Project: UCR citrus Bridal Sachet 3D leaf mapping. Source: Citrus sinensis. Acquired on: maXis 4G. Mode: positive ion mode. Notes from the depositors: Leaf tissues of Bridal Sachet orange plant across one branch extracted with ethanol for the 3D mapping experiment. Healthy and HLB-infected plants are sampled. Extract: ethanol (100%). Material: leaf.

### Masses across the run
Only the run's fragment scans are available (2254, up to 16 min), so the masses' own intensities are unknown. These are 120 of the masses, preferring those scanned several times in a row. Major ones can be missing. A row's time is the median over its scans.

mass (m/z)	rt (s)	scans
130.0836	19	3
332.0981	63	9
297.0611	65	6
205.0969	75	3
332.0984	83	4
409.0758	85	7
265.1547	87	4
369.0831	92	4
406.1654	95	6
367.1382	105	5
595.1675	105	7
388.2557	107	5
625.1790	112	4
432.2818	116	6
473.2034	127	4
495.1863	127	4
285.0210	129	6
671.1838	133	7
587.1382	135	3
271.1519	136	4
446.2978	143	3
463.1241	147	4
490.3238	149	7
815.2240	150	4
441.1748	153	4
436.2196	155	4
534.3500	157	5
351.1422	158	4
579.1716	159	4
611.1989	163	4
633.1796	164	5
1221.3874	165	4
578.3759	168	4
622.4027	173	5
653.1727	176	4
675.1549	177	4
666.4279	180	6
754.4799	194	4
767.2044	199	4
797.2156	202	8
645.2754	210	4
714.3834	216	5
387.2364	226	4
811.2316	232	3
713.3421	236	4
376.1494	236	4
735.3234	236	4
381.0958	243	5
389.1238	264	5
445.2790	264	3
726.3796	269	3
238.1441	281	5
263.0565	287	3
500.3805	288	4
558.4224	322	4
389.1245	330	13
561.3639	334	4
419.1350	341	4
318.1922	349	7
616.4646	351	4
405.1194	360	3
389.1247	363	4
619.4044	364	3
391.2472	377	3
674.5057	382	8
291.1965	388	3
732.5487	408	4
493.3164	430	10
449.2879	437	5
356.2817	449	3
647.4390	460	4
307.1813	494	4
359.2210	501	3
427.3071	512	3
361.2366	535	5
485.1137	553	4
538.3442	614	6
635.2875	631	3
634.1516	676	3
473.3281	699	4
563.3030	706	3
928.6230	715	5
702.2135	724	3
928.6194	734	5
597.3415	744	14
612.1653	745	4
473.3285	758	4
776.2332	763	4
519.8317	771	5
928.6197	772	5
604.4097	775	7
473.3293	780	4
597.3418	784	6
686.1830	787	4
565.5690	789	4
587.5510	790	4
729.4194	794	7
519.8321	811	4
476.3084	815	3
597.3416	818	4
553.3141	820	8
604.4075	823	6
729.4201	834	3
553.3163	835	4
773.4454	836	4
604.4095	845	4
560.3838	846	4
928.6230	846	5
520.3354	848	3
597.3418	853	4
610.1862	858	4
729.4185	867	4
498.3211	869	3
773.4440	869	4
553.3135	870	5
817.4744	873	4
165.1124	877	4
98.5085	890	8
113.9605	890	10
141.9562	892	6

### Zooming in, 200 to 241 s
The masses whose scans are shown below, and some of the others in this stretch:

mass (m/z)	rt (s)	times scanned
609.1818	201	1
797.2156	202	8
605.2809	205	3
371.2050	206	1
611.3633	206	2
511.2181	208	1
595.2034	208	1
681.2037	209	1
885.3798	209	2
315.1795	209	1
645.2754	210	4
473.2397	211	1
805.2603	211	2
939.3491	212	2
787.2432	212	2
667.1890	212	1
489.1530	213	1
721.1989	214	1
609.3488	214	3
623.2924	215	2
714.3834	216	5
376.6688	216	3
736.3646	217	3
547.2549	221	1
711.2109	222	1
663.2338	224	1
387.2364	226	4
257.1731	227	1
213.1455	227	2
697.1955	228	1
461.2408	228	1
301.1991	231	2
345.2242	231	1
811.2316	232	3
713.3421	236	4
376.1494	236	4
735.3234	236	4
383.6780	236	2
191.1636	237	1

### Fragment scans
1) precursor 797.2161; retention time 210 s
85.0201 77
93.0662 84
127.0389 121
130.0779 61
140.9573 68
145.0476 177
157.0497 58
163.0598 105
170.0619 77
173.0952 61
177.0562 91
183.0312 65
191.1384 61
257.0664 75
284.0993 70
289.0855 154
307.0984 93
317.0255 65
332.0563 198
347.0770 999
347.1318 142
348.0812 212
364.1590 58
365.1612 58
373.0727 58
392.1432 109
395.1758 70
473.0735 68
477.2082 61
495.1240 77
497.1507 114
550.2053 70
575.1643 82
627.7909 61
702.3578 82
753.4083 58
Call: Ion formula probably C35H41O21+. This scan alone may not settle the call. Confidence 0.80.
Annotated peaks: 497.1507 C19H29O15+; 495.1240 C26H23O10+; 395.1758 C31H23+; 365.1612 C19H25O7+; 347.1318 C15H23O9+; 347.0770 C17H15O8+; 317.0255 C15H9O8+; 307.0984 C12H19O9+; 289.0855 C19H13O3+; 257.0664 C11H13O7+; 173.0952 C12H13O+; 163.0598 C6H11O5+; 157.0497 C7H9O4+; 145.0476 C6H9O4+; 127.0389 C6H7O3+

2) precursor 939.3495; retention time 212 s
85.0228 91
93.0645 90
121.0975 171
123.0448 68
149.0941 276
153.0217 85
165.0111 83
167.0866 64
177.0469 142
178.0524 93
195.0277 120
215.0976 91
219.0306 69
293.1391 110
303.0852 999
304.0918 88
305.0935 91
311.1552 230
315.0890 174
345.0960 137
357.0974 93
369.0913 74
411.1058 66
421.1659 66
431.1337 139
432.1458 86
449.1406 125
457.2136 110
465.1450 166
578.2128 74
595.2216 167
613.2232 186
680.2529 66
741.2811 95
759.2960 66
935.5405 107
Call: C44H59O22+; most likely C44H58O22 as [M+H]+. No structure assigned. This scan alone may not settle the call. Confidence 0.74.
Annotated peaks: 613.2232 C32H37O12+; 595.2216 C25H39O16+; 457.2136 C33H29O2+; 411.1058 C22H19O8+; 357.0974 C19H17O7+; 345.0960 C18H17O7+; 315.0890 C10H19O11+; 305.0935 C23H13O+; 303.0852 C16H15O6+; 293.1391 C16H21O5+; 195.0277 C9H7O5+; 149.0941 C10H13O+; 123.0448 C7H7O2+

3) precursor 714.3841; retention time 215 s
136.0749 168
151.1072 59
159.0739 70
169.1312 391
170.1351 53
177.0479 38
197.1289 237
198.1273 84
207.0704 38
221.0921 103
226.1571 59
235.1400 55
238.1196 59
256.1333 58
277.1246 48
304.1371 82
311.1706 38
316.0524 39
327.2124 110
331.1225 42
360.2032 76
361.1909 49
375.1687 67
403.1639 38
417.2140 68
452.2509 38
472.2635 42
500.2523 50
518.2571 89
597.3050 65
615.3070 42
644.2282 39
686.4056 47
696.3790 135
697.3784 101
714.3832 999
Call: C35H52N7O9+; most likely C35H51N7O9 as [M+H]+. No structure assigned. Confidence 0.92. Likely class: Carboxylic acids and derivatives. This scan alone may not settle the call.
Ranked candidates for C35H51N7O9 [M+H]+: CC(C)C1NC(=O)C2CCCN2C(=O)C(C(C)C)NC(=O)C2CCCN2C(=O)C(C(C)O)NC(=O)CNC(=O)C(Cc2ccc(O)cc2)NC1=O (in silico): 0.19; other: 0.81
Annotated peaks: 714.3832 precursor; 615.3070 C30H43N6O8+; 500.2523 C25H34N5O6+; 403.1639 C24H23N2O4+; 375.1687 C23H23N2O3+; 235.1400 C8H19N4O4+; 226.1571 C16H20N+; 221.0921 C11H13N2O3+; 207.0704 C5H11N4O5+; 198.1273 C14H16N+; 197.1289 C10H17N2O2+; 151.1072 C5H15N2O3+; 136.0749 C8H10NO+

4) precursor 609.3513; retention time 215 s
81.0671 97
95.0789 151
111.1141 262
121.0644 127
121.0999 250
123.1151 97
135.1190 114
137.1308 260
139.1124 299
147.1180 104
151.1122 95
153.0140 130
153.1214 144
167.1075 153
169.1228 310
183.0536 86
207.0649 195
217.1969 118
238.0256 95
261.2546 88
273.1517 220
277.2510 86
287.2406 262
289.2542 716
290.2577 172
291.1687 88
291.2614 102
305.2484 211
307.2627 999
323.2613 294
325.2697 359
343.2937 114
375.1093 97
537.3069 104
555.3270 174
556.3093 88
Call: Low-mass fragments fit 139.1124 C9H15O+.

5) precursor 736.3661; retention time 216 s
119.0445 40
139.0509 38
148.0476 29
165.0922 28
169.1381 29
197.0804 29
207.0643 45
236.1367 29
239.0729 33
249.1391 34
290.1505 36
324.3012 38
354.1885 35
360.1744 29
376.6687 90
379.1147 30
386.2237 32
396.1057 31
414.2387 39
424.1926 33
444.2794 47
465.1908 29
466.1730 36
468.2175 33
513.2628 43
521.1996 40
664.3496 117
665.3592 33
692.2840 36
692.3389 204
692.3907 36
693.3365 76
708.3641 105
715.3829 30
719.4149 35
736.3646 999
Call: Comes out with scan 3, and together they fit one molecule, C35H51N7O9, as [M+H]+ there and [M+Na]+ here. That would make the ion C35H51N7NaO9+.
Annotated peaks: 736.3646 precursor; 708.3641 C34H51N7NaO8+; 324.3012 C19H38N3O+; 249.1391 C17H17N2+; 148.0476 C5H7N3NaO+; 119.0445 C3H7N2O3+

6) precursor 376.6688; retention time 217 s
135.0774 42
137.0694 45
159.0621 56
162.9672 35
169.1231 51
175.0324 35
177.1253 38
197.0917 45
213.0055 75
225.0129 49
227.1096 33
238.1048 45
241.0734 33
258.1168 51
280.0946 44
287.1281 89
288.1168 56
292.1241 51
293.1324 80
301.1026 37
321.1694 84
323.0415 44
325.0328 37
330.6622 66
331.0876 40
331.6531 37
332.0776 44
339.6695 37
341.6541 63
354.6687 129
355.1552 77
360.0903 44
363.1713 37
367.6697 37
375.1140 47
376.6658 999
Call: Precursor loses CH2O2 to 330.6622. Low-mass fragments fit 169.1231 C10H17O2+.

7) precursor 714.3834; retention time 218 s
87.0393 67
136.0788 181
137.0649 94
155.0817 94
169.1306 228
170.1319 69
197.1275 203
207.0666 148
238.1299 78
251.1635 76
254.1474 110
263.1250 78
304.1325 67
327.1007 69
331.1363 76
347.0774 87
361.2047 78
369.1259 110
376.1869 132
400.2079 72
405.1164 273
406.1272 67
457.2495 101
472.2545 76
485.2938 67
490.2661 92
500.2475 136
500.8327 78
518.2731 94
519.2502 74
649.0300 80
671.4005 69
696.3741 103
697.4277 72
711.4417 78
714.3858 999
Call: C35H52N7O9+; most likely C35H51N7O9 as [M+H]+. No structure assigned. Confidence 0.92. Likely class: Carboxylic acids and derivatives. This scan alone may not settle the call.
Ranked candidates for C35H51N7O9 [M+H]+: CC(C)C1NC(=O)C2CCCN2C(=O)C(C(C)C)NC(=O)C2CCCN2C(=O)C(C(C)O)NC(=O)CNC(=O)C(Cc2ccc(O)cc2)NC1=O (in silico): 0.19; other: 0.81
Annotated peaks: 714.3858 precursor; 696.3741 C35H50N7O8+; 251.1635 C15H23O3+; 207.0666 C12H7N4+; 197.1275 C10H17N2O2+; 155.0817 C7H11N2O2+

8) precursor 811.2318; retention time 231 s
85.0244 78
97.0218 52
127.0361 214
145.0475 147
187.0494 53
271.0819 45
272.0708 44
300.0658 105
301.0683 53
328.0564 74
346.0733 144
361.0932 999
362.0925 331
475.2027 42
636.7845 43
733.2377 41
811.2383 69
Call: Ion formula probably C36H43O21+. Confidence 0.80.
Annotated peaks: 733.2377 C35H41O17+; 301.0683 C16H13O6+; 271.0819 C12H15O7+; 145.0475 C6H9O4+

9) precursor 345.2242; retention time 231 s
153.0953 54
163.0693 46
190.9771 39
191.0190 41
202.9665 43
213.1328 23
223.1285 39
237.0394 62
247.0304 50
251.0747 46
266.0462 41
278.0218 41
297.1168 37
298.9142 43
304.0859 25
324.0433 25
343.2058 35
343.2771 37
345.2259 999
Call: Ion formula C16H34NaO6+; adduct and structure open. This ion alone may not settle the call.

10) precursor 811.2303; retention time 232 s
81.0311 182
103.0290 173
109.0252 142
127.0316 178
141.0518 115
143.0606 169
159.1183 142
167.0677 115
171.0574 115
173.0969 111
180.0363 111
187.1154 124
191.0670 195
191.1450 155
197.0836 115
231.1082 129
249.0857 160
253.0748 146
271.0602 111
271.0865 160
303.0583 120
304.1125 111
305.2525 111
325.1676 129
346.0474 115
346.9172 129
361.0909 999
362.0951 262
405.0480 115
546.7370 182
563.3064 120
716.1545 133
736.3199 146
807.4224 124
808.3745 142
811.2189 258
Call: Ion formula probably C36H43O21+. This scan alone may not settle the call. Some main peaks are unassigned, so the spectrum may be mixed.

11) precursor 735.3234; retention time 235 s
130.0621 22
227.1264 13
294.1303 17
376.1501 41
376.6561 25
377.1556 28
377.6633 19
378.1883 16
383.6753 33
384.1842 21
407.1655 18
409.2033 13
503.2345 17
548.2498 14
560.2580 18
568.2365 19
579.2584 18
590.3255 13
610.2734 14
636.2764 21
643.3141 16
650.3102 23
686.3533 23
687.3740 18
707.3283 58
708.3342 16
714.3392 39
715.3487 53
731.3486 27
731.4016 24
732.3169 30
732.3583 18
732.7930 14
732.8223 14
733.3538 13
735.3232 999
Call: [M+Na]+ of C37H44N8O7; a weak lead is Citrusin II, CC1NC(=O)C2CCCN2C(=O)CNC(=O)CNC(=O)C(Cc2c[nH]c3ccccc23)NC(=O)C(Cc2ccccc2)NC(=O)C2CCCN2C1=O or something close to it. This scan alone may not settle the call. Confidence 0.51.
Annotated peaks: 735.3232 precursor; 707.3283 C36H44N8NaO6+; 650.3102 C36H40N7O5+

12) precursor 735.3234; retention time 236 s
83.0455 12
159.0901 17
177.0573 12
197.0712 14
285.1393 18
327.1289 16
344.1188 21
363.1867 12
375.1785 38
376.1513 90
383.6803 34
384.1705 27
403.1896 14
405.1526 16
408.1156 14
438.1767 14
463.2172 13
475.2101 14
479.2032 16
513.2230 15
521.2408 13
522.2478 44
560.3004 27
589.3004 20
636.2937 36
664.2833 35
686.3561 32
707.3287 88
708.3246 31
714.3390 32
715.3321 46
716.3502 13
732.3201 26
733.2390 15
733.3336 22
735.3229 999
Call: [M+Na]+ of C37H44N8O7; a weak lead is Citrusin II, CC1NC(=O)C2CCCN2C(=O)CNC(=O)CNC(=O)C(Cc2c[nH]c3ccccc23)NC(=O)C(Cc2ccccc2)NC(=O)C2CCCN2C1=O or something close to it. This scan alone may not settle the call. Confidence 0.51.
Annotated peaks: 735.3229 precursor; 707.3287 C36H44N8NaO6+; 197.0712 C12H9N2O+; 83.0455 C3H8NaO+

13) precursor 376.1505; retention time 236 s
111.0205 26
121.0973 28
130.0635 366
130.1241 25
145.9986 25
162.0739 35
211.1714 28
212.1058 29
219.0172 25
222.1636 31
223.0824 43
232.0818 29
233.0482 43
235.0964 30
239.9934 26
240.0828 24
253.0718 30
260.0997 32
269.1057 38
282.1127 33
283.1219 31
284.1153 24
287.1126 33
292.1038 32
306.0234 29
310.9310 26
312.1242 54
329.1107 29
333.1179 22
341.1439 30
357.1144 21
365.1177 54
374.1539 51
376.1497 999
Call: Ranked ion formulas (unconfirmed): C18H22N3O6+ 0.33.

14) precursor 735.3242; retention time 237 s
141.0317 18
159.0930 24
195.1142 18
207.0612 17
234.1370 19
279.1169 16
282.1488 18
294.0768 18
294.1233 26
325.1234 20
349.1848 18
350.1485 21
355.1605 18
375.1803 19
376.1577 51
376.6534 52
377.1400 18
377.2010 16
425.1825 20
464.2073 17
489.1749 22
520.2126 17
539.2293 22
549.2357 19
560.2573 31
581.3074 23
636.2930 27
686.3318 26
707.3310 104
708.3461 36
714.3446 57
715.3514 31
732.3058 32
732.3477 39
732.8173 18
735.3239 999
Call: [M+Na]+ of C37H44N8O7; a weak lead is Citrusin II, CC1NC(=O)C2CCCN2C(=O)CNC(=O)CNC(=O)C(Cc2c[nH]c3ccccc23)NC(=O)C(Cc2ccccc2)NC(=O)C2CCCN2C1=O or something close to it. This scan alone may not settle the call. Confidence 0.51.
Annotated peaks: 735.3239 precursor; 707.3310 C36H44N8NaO6+; 686.3318 C36H44N7O7+

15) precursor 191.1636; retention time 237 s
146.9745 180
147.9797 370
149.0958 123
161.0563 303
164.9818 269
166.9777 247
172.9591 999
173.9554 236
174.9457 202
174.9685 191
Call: Ion formula C10H23O3+; adduct and structure open. This scan alone may not settle the call.

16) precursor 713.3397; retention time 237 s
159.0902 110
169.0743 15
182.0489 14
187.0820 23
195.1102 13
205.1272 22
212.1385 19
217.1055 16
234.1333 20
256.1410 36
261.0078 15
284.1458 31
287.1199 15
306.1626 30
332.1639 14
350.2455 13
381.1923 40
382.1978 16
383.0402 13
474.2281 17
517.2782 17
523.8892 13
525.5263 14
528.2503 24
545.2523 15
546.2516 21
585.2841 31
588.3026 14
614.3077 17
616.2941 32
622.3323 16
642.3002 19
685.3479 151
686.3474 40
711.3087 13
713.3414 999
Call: Elutes with scan 11, and together they fit one molecule, C37H44N8O7, as [M+Na]+ there and [M+H]+ here. The ion is then C37H45N8O7+.
Ranked candidates for C37H44N8O7 [M+H]+: CC1NC(=O)CNC(=O)CNC(=O)C(Cc2ccccc2)NC(=O)C(Cc2c[nH]c3ccccc23)NC(=O)C2CCCN2C(=O)C2CCCN2C1=O (in silico): 0.19; other: 0.81
Annotated peaks: 713.3414 precursor; 685.3479 C36H45N8O6+; 642.3002 C34H40N7O6+; 614.3077 C33H40N7O5+; 306.1626 C12H24N3O6+; 212.1385 C10H18N3O2+; 187.0820 C6H11N4O3+; 169.0743 C11H9N2+; 159.0902 C10H11N2+

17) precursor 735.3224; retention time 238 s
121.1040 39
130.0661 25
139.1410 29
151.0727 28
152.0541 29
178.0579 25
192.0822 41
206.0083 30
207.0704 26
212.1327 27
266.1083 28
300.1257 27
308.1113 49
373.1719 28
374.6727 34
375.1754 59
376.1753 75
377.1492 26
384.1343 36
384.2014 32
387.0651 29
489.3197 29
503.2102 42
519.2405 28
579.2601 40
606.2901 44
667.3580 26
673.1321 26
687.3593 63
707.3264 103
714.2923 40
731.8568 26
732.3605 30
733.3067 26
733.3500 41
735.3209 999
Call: [M+Na]+ of C37H44N8O7; a weak lead is Citrusin II, CC1NC(=O)C2CCCN2C(=O)CNC(=O)CNC(=O)C(Cc2c[nH]c3ccccc23)NC(=O)C(Cc2ccccc2)NC(=O)C2CCCN2C1=O or something close to it. This scan alone may not settle the call. Confidence 0.51.
Annotated peaks: 735.3209 precursor; 707.3264 C36H44N8NaO6+; 130.0661 C9H8N+

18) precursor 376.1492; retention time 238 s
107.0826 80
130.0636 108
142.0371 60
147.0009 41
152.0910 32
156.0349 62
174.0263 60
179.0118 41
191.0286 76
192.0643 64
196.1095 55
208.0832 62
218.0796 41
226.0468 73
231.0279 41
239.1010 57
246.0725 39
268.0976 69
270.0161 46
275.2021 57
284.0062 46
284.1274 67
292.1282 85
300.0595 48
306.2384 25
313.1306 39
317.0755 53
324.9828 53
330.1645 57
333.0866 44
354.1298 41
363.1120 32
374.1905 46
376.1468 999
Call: Precursor loses C3H9N to 317.0755. Ranked ion formulas (unconfirmed): C18H22N3O6+ 0.37.

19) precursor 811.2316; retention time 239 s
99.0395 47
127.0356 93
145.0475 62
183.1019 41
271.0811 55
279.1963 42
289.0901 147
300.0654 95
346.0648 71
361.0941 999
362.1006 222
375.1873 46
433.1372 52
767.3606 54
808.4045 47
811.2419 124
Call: Ion formula probably C36H43O21+. This scan alone may not settle the call. Confidence 0.79.
Annotated peaks: 375.1873 C14H31O11+; 361.0941 C11H21O13+; 289.0901 C12H17O8+; 279.1963 C17H27O3+; 271.0811 C12H15O7+; 183.1019 C10H15O3+; 145.0475 C6H9O4+

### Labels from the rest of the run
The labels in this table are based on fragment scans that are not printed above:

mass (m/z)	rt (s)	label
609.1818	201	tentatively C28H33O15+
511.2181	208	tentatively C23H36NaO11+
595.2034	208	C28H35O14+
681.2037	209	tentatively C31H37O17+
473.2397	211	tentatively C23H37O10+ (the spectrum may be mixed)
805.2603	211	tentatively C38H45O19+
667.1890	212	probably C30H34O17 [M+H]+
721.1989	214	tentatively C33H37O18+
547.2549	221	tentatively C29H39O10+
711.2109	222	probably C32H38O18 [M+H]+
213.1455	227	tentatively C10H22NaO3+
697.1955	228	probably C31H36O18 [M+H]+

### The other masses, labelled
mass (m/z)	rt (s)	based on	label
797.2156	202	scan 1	tentatively C35H41O21+
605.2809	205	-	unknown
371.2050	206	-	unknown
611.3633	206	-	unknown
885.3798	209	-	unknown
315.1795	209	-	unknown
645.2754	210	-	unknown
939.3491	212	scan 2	probably C44H58O22 [M+H]+
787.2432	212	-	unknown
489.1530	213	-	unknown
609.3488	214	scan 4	unknown
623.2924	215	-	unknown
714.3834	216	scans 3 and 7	probably C35H51N7O9 [M+H]+
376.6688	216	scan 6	unknown
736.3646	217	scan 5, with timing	probably [M+Na]+ of the molecule that gives 714.3834 (C35H51N7O9)
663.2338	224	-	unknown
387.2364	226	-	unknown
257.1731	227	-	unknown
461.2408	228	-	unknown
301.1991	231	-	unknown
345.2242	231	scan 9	probably C16H34NaO6+
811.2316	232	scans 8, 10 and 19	tentatively C36H43O21+
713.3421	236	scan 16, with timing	probably [M+H]+ of the molecule that gives 735.3234 (tentatively Citrusin II or an isomer)
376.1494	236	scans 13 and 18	unknown
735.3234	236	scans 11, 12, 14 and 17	tentatively Citrusin II or an isomer, C37H44N8O7 [M+Na]+
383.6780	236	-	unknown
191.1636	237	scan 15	probably C10H23O3+

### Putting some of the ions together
- At 216 s, 2 masses probably come from one molecule, C35H51N7O9: 714.3834 [M+H]+ and 736.3646 [M+Na]+.
- At 236 s, 2 masses probably come from one molecule, tentatively Citrusin II or an isomer (C37H44N8O7): 735.3234 [M+Na]+ and 713.3421 [M+H]+.